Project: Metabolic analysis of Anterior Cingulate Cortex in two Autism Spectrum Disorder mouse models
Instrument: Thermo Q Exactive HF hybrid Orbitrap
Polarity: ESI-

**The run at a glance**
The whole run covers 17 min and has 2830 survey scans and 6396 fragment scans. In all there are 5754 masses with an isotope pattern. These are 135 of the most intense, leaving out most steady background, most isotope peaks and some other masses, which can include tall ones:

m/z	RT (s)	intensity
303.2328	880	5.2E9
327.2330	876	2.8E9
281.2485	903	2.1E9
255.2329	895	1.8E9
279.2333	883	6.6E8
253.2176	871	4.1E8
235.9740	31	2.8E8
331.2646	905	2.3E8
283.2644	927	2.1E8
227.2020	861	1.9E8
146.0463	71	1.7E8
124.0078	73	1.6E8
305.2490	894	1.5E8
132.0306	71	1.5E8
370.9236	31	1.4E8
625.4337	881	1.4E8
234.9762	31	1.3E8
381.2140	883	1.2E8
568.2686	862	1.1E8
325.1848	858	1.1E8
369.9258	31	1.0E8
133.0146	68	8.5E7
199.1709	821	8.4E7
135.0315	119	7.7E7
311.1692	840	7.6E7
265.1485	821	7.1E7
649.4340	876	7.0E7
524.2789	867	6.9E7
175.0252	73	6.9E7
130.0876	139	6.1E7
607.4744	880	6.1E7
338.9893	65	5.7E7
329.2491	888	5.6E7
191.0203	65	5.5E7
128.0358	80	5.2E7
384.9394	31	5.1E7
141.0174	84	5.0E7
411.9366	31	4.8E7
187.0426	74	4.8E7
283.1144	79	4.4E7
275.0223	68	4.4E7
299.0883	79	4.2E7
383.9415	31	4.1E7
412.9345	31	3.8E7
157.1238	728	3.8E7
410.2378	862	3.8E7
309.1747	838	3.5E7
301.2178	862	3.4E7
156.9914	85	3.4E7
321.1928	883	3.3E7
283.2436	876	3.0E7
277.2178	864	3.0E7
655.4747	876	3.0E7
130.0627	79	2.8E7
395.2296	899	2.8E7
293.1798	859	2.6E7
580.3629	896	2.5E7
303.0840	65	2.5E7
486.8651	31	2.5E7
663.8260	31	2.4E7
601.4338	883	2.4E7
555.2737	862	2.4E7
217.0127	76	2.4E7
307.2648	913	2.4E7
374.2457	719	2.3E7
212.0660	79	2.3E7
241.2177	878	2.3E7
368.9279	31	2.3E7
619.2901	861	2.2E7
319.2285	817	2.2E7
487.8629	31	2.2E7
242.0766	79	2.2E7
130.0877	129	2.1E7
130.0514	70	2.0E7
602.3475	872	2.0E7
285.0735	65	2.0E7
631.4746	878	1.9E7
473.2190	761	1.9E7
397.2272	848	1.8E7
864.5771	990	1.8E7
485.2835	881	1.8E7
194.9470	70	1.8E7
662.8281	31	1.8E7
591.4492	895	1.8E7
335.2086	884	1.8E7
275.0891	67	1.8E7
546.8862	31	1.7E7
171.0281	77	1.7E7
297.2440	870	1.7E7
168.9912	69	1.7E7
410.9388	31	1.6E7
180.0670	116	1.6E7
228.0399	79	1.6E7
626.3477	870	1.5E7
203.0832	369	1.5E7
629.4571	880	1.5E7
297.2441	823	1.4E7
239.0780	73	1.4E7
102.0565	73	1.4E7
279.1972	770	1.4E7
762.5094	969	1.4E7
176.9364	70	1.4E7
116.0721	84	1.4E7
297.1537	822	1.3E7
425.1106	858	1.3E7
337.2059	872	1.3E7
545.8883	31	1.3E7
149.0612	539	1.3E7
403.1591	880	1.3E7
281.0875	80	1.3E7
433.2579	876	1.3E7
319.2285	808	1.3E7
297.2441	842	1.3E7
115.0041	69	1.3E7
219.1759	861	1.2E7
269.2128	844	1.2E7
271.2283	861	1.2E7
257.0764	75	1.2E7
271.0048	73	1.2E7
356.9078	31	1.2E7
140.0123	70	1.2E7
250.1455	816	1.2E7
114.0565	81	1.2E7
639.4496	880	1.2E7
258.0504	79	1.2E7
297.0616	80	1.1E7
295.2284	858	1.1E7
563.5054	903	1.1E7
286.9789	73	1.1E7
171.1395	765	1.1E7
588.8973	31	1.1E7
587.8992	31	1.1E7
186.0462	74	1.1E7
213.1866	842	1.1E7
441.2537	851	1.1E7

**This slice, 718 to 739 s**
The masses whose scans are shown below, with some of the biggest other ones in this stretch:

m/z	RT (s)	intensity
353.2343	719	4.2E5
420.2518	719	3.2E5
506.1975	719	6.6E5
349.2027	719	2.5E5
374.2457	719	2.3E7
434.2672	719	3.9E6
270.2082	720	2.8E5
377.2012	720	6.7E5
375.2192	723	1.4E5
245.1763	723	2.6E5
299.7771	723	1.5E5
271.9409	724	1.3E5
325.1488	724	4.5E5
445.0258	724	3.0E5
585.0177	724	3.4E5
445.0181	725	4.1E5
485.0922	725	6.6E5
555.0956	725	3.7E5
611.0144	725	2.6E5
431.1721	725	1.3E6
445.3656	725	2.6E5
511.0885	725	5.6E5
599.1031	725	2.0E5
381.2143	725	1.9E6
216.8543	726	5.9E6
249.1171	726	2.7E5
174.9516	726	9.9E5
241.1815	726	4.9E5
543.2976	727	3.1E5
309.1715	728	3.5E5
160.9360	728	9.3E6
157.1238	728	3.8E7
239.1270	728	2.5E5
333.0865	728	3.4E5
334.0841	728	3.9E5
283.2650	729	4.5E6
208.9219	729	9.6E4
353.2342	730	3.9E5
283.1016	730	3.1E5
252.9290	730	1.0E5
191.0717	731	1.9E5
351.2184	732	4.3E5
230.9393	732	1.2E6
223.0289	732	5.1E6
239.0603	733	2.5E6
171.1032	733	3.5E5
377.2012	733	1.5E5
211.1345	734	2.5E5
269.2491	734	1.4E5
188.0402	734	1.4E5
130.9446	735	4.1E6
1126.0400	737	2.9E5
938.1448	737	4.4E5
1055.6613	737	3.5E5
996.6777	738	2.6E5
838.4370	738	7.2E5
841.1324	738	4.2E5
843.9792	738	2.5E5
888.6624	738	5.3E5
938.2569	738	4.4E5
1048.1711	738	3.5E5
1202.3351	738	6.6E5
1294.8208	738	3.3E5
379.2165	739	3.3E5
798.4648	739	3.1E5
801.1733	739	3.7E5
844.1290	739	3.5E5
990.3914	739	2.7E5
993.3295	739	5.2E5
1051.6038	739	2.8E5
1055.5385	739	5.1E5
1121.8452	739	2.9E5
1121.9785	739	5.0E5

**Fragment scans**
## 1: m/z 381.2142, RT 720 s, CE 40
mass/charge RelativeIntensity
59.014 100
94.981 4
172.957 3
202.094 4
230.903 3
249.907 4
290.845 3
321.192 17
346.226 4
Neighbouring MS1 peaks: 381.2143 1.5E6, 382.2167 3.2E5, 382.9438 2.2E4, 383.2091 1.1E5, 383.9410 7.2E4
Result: Tentative composition C17H33O9-. This scan alone may not settle the call. (p = 0.76).
Annotated peaks:
- m/z 321.192 C15H29O7-
- m/z 59.014 C2H3O2-

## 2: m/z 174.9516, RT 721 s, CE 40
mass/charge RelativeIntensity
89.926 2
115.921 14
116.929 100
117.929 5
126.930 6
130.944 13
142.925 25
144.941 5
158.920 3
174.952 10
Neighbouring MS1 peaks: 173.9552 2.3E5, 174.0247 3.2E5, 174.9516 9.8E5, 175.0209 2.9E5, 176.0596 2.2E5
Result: Likely inorganic or metal-containing ion. (p = 0.80)

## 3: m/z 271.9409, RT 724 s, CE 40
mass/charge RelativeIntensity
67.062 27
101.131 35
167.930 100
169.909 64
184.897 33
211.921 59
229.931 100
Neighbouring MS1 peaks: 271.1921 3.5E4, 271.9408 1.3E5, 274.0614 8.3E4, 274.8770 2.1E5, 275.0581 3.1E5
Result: Likely inorganic or metal-containing ion. (p = 0.80)

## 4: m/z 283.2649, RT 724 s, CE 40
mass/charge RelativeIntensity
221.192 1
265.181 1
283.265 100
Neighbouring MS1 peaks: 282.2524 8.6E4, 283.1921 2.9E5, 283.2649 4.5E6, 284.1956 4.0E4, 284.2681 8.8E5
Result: Likely stearic acid, CCCCCCCCCCCCCCCCCC(=O)O or a close isomer (C18H36O2, [M-H]-). (p = 0.79). Likely class: Fatty Acyls.
Annotated peaks:
- m/z 283.265 precursor
- m/z 221.192 C15H25O-

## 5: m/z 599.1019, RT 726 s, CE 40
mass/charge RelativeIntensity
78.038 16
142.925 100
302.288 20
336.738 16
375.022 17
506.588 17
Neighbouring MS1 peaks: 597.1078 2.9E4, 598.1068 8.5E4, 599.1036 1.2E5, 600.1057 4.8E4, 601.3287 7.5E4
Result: Likely inorganic or metal-containing ion. This scan alone may not settle the call. (p = 0.78)

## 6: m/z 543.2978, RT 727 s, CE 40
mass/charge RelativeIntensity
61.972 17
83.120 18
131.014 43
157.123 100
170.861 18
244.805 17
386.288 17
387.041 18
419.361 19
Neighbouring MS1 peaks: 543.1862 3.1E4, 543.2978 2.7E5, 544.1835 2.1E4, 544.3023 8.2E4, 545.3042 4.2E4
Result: Ranked ion formulas (unconfirmed): C31H43O8- 0.39.

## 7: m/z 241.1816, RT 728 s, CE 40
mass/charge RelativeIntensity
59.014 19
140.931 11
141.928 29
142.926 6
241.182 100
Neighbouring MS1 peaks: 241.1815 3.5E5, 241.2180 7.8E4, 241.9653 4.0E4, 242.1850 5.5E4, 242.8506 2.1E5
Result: Composition C14H25O3-; not identified further. This scan alone may not settle the call.

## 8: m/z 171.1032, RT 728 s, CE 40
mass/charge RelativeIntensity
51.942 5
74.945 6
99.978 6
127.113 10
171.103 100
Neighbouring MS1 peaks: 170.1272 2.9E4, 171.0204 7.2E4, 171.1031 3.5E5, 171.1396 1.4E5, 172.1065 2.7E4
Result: Composition C9H15O3-; not identified further.

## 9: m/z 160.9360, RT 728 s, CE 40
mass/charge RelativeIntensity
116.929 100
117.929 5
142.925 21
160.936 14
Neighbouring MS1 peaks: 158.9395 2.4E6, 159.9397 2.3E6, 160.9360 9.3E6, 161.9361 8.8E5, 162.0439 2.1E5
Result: Likely inorganic or metal-containing ion. (p = 0.80)

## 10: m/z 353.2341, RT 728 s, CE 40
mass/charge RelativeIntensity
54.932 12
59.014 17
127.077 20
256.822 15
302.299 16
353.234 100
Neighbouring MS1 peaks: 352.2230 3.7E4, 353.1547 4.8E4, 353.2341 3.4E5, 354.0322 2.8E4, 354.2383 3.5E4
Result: Composition C20H33O5-; not identified further.

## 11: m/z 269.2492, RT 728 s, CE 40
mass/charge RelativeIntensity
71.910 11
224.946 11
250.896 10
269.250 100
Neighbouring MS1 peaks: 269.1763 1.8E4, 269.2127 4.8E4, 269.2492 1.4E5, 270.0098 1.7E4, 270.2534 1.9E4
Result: Composition C17H33O2-; not identified further.

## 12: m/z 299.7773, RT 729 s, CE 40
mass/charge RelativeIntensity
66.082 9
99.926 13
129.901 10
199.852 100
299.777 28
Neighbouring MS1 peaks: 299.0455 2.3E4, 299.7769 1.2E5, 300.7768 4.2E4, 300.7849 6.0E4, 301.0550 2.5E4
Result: Likely inorganic or metal-containing ion. (p = 0.65)

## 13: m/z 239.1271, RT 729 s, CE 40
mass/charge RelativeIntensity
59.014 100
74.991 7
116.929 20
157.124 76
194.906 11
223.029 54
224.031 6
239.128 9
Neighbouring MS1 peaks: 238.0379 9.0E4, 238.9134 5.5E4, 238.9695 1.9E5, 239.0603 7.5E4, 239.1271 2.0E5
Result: Tentative composition C11H20NaO4-. Another ion of the same compound would help confirm this. (p = 0.62) The spectrum may be mixed.
Annotated peaks:
- m/z 239.128 precursor
- m/z 157.124 C9H17O2-
- m/z 59.014 C2H3O2-

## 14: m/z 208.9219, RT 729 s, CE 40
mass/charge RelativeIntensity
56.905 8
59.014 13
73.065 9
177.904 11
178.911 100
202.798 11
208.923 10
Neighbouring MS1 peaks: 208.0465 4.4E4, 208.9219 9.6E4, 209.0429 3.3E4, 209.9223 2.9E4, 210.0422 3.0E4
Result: Likely inorganic or metal-containing ion. This scan alone may not settle the call. (p = 0.78)

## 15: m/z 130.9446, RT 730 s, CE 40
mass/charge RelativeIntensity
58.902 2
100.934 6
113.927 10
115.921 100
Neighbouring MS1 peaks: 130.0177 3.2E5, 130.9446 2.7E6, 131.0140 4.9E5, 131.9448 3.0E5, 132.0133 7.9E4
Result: Likely inorganic or metal-containing ion. (p = 0.80)

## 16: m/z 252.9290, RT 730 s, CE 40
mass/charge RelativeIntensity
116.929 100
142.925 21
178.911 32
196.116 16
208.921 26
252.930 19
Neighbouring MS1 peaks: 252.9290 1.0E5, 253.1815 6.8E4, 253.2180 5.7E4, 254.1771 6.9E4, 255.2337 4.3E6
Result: Likely inorganic or metal-containing ion. (p = 0.80) The spectrum may be mixed.

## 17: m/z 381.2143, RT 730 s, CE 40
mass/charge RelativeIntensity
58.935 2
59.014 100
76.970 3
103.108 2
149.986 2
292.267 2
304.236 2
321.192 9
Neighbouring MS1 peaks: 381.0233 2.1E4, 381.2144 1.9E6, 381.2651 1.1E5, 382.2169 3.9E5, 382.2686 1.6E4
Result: Tentative composition C17H33O9-. This scan alone may not settle the call. (p = 0.76).
Annotated peaks:
- m/z 321.192 C15H29O7-
- m/z 59.014 C2H3O2-

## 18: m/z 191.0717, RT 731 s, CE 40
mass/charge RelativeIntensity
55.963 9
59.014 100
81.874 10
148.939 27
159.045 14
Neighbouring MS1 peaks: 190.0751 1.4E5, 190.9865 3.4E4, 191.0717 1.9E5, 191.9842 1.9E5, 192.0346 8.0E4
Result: Mass differences fit CH4O to 159.045. Ranked ion formulas (unconfirmed): C11H11O3- 0.69. The first would be C11H12O3 as [M-H]-. Under C11H11O3-: fragments: 159.045 C10H7O2-, 59.014 C2H3O2-.

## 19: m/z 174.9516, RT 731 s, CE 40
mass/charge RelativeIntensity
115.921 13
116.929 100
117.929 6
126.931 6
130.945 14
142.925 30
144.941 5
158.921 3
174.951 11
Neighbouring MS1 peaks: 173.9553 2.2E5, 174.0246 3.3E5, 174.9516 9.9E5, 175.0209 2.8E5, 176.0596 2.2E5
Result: Likely inorganic or metal-containing ion. (p = 0.80)

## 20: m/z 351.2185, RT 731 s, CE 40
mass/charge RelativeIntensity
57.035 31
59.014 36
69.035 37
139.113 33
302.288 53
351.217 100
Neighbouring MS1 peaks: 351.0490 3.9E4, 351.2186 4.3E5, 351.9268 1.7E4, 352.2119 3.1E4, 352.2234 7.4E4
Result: Composition C20H31O5-; not identified further. (p = 0.97).
Annotated peaks:
- m/z 351.217 precursor
- m/z 139.113 C9H15O-
- m/z 69.035 C4H5O-
- m/z 59.014 C2H3O2-
- m/z 57.035 C3H5O-

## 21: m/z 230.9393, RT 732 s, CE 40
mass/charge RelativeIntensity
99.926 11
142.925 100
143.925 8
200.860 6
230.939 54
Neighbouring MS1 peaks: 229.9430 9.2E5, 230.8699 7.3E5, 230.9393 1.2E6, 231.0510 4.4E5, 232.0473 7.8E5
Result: Likely inorganic or metal-containing ion. (p = 0.80)

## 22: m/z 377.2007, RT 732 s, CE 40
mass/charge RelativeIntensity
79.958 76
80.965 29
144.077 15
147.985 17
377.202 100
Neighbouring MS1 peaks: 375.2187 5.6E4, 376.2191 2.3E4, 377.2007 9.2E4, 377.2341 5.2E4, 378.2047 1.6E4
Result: C18H33O6S-; most likely C18H34O6S as [M-H]-. No structure assigned. This scan alone may not settle the call. (p = 0.92).
Annotated peaks:
- m/z 377.202 precursor
- m/z 80.965 HO3S-

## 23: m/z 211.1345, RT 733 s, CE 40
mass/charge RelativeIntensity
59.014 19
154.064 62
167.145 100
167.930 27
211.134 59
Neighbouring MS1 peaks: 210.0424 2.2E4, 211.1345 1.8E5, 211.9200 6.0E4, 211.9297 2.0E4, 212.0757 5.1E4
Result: C12H19O3-; most likely C12H20O3 as [M-H]-. No structure assigned. (p = 0.77).
Annotated peaks:
- m/z 211.134 precursor
- m/z 167.145 C11H19O-
- m/z 154.064 C8H10O3-•
- m/z 59.014 C2H3O2-

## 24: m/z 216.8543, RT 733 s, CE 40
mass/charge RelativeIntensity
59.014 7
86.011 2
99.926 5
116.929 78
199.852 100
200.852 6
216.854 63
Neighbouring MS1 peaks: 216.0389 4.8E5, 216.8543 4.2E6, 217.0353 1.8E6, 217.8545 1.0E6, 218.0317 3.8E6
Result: Likely inorganic or metal-containing ion. (p = 0.80)

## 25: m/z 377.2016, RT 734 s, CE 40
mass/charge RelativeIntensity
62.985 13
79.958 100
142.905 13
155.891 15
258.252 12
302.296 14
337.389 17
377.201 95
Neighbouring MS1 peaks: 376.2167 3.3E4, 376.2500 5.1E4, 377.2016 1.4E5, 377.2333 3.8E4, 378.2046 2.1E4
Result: Tentative composition C18H33O6S-. This scan alone may not settle the call. (p = 0.85)

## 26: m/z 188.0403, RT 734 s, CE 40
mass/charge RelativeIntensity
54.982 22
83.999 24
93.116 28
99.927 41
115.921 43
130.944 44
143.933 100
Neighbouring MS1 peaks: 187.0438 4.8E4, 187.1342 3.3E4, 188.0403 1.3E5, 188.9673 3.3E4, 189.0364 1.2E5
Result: Likely inorganic or metal-containing ion. This scan alone may not settle the call. (p = 0.78)

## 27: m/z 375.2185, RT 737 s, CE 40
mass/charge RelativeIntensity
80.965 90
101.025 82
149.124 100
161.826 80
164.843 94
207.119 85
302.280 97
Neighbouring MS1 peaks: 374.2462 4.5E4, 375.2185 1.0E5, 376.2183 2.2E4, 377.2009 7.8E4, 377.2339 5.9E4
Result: Tentative composition C22H31O5-. Some main peaks are unassigned, so the spectrum may be mixed.

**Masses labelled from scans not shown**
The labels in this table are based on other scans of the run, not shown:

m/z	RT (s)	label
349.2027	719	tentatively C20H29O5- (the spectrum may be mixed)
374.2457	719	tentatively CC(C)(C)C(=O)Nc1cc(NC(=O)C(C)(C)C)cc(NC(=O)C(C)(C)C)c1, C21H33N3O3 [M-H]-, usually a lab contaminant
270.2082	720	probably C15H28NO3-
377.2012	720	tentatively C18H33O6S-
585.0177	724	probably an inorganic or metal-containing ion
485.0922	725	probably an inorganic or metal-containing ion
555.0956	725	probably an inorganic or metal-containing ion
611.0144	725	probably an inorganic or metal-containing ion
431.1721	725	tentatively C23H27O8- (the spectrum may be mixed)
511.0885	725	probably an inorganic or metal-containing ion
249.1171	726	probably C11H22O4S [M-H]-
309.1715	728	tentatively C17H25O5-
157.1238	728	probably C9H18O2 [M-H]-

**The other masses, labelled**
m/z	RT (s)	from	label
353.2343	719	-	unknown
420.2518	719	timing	probably [M+HCOO]- of the molecule that gives 374.2457 (C21H33N3O3), usually a lab contaminant
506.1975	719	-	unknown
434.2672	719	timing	probably [M+CH3COO]- of the molecule that gives 374.2457 (C21H33N3O3), usually a lab contaminant
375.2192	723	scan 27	tentatively C22H31O5- (the spectrum may be mixed)
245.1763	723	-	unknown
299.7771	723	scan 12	probably an inorganic or metal-containing ion
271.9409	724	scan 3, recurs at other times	probably an inorganic or metal-containing ion (perhaps background, or a peak's tail)
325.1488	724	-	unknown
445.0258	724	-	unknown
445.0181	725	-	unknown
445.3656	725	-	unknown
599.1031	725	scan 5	probably an inorganic or metal-containing ion
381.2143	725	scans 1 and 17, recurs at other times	tentatively C17H33O9- (perhaps background, or a peak's tail)
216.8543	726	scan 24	probably an inorganic or metal-containing ion
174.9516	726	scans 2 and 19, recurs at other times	probably an inorganic or metal-containing ion (perhaps background, or a peak's tail)
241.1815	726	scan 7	probably C14H25O3-
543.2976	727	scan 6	unknown
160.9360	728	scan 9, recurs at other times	probably an inorganic or metal-containing ion (perhaps background, or a peak's tail)
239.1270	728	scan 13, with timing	probably [M-H+CH3COONa]- of the molecule that gives 157.1238 (C9H18O2)
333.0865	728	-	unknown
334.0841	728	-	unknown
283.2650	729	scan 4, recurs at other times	likely stearic acid or an isomer, C18H36O2 [M-H]- (perhaps background, or a peak's tail)
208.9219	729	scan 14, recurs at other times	probably an inorganic or metal-containing ion (perhaps background, or a peak's tail)
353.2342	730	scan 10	probably C20H33O5-
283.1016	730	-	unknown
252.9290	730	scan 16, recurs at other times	probably an inorganic or metal-containing ion (perhaps background, or a peak's tail)
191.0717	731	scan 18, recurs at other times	unknown (perhaps background, or a peak's tail)
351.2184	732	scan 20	C20H31O5-
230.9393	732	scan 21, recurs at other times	probably an inorganic or metal-containing ion (perhaps background, or a peak's tail)
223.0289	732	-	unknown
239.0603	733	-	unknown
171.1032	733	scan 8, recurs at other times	probably C9H15O3- (perhaps background, or a peak's tail)
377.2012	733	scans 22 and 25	probably C18H34O6S [M-H]-
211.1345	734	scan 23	probably C12H20O3 [M-H]-
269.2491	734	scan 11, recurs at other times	probably C17H33O2- (perhaps background, or a peak's tail)
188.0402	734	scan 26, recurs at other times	probably an inorganic or metal-containing ion (perhaps background, or a peak's tail)
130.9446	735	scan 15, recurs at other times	probably an inorganic or metal-containing ion (perhaps background, or a peak's tail)
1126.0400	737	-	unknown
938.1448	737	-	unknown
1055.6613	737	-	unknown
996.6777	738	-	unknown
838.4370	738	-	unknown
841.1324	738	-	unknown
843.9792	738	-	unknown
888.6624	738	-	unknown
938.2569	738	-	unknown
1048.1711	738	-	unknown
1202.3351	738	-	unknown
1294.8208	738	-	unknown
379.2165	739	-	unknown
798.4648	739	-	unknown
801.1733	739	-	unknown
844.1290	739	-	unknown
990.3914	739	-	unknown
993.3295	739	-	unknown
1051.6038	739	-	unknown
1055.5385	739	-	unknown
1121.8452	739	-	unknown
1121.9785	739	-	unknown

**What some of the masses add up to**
- At 719 s, 3 masses probably come from one molecule, tentatively CC(C)(C)C(=O)Nc1cc(NC(=O)C(C)(C)C)cc(NC(=O)C(C)(C)C)c1 (C21H33N3O3), usually a lab contaminant: 374.2457 [M-H]-, 420.2518 [M+HCOO]- and 434.2672 [M+CH3COO]-.
- At 728 s, 2 masses probably come from one molecule, C9H18O2: 157.1238 [M-H]- and 239.1270 [M-H+CH3COONa]-.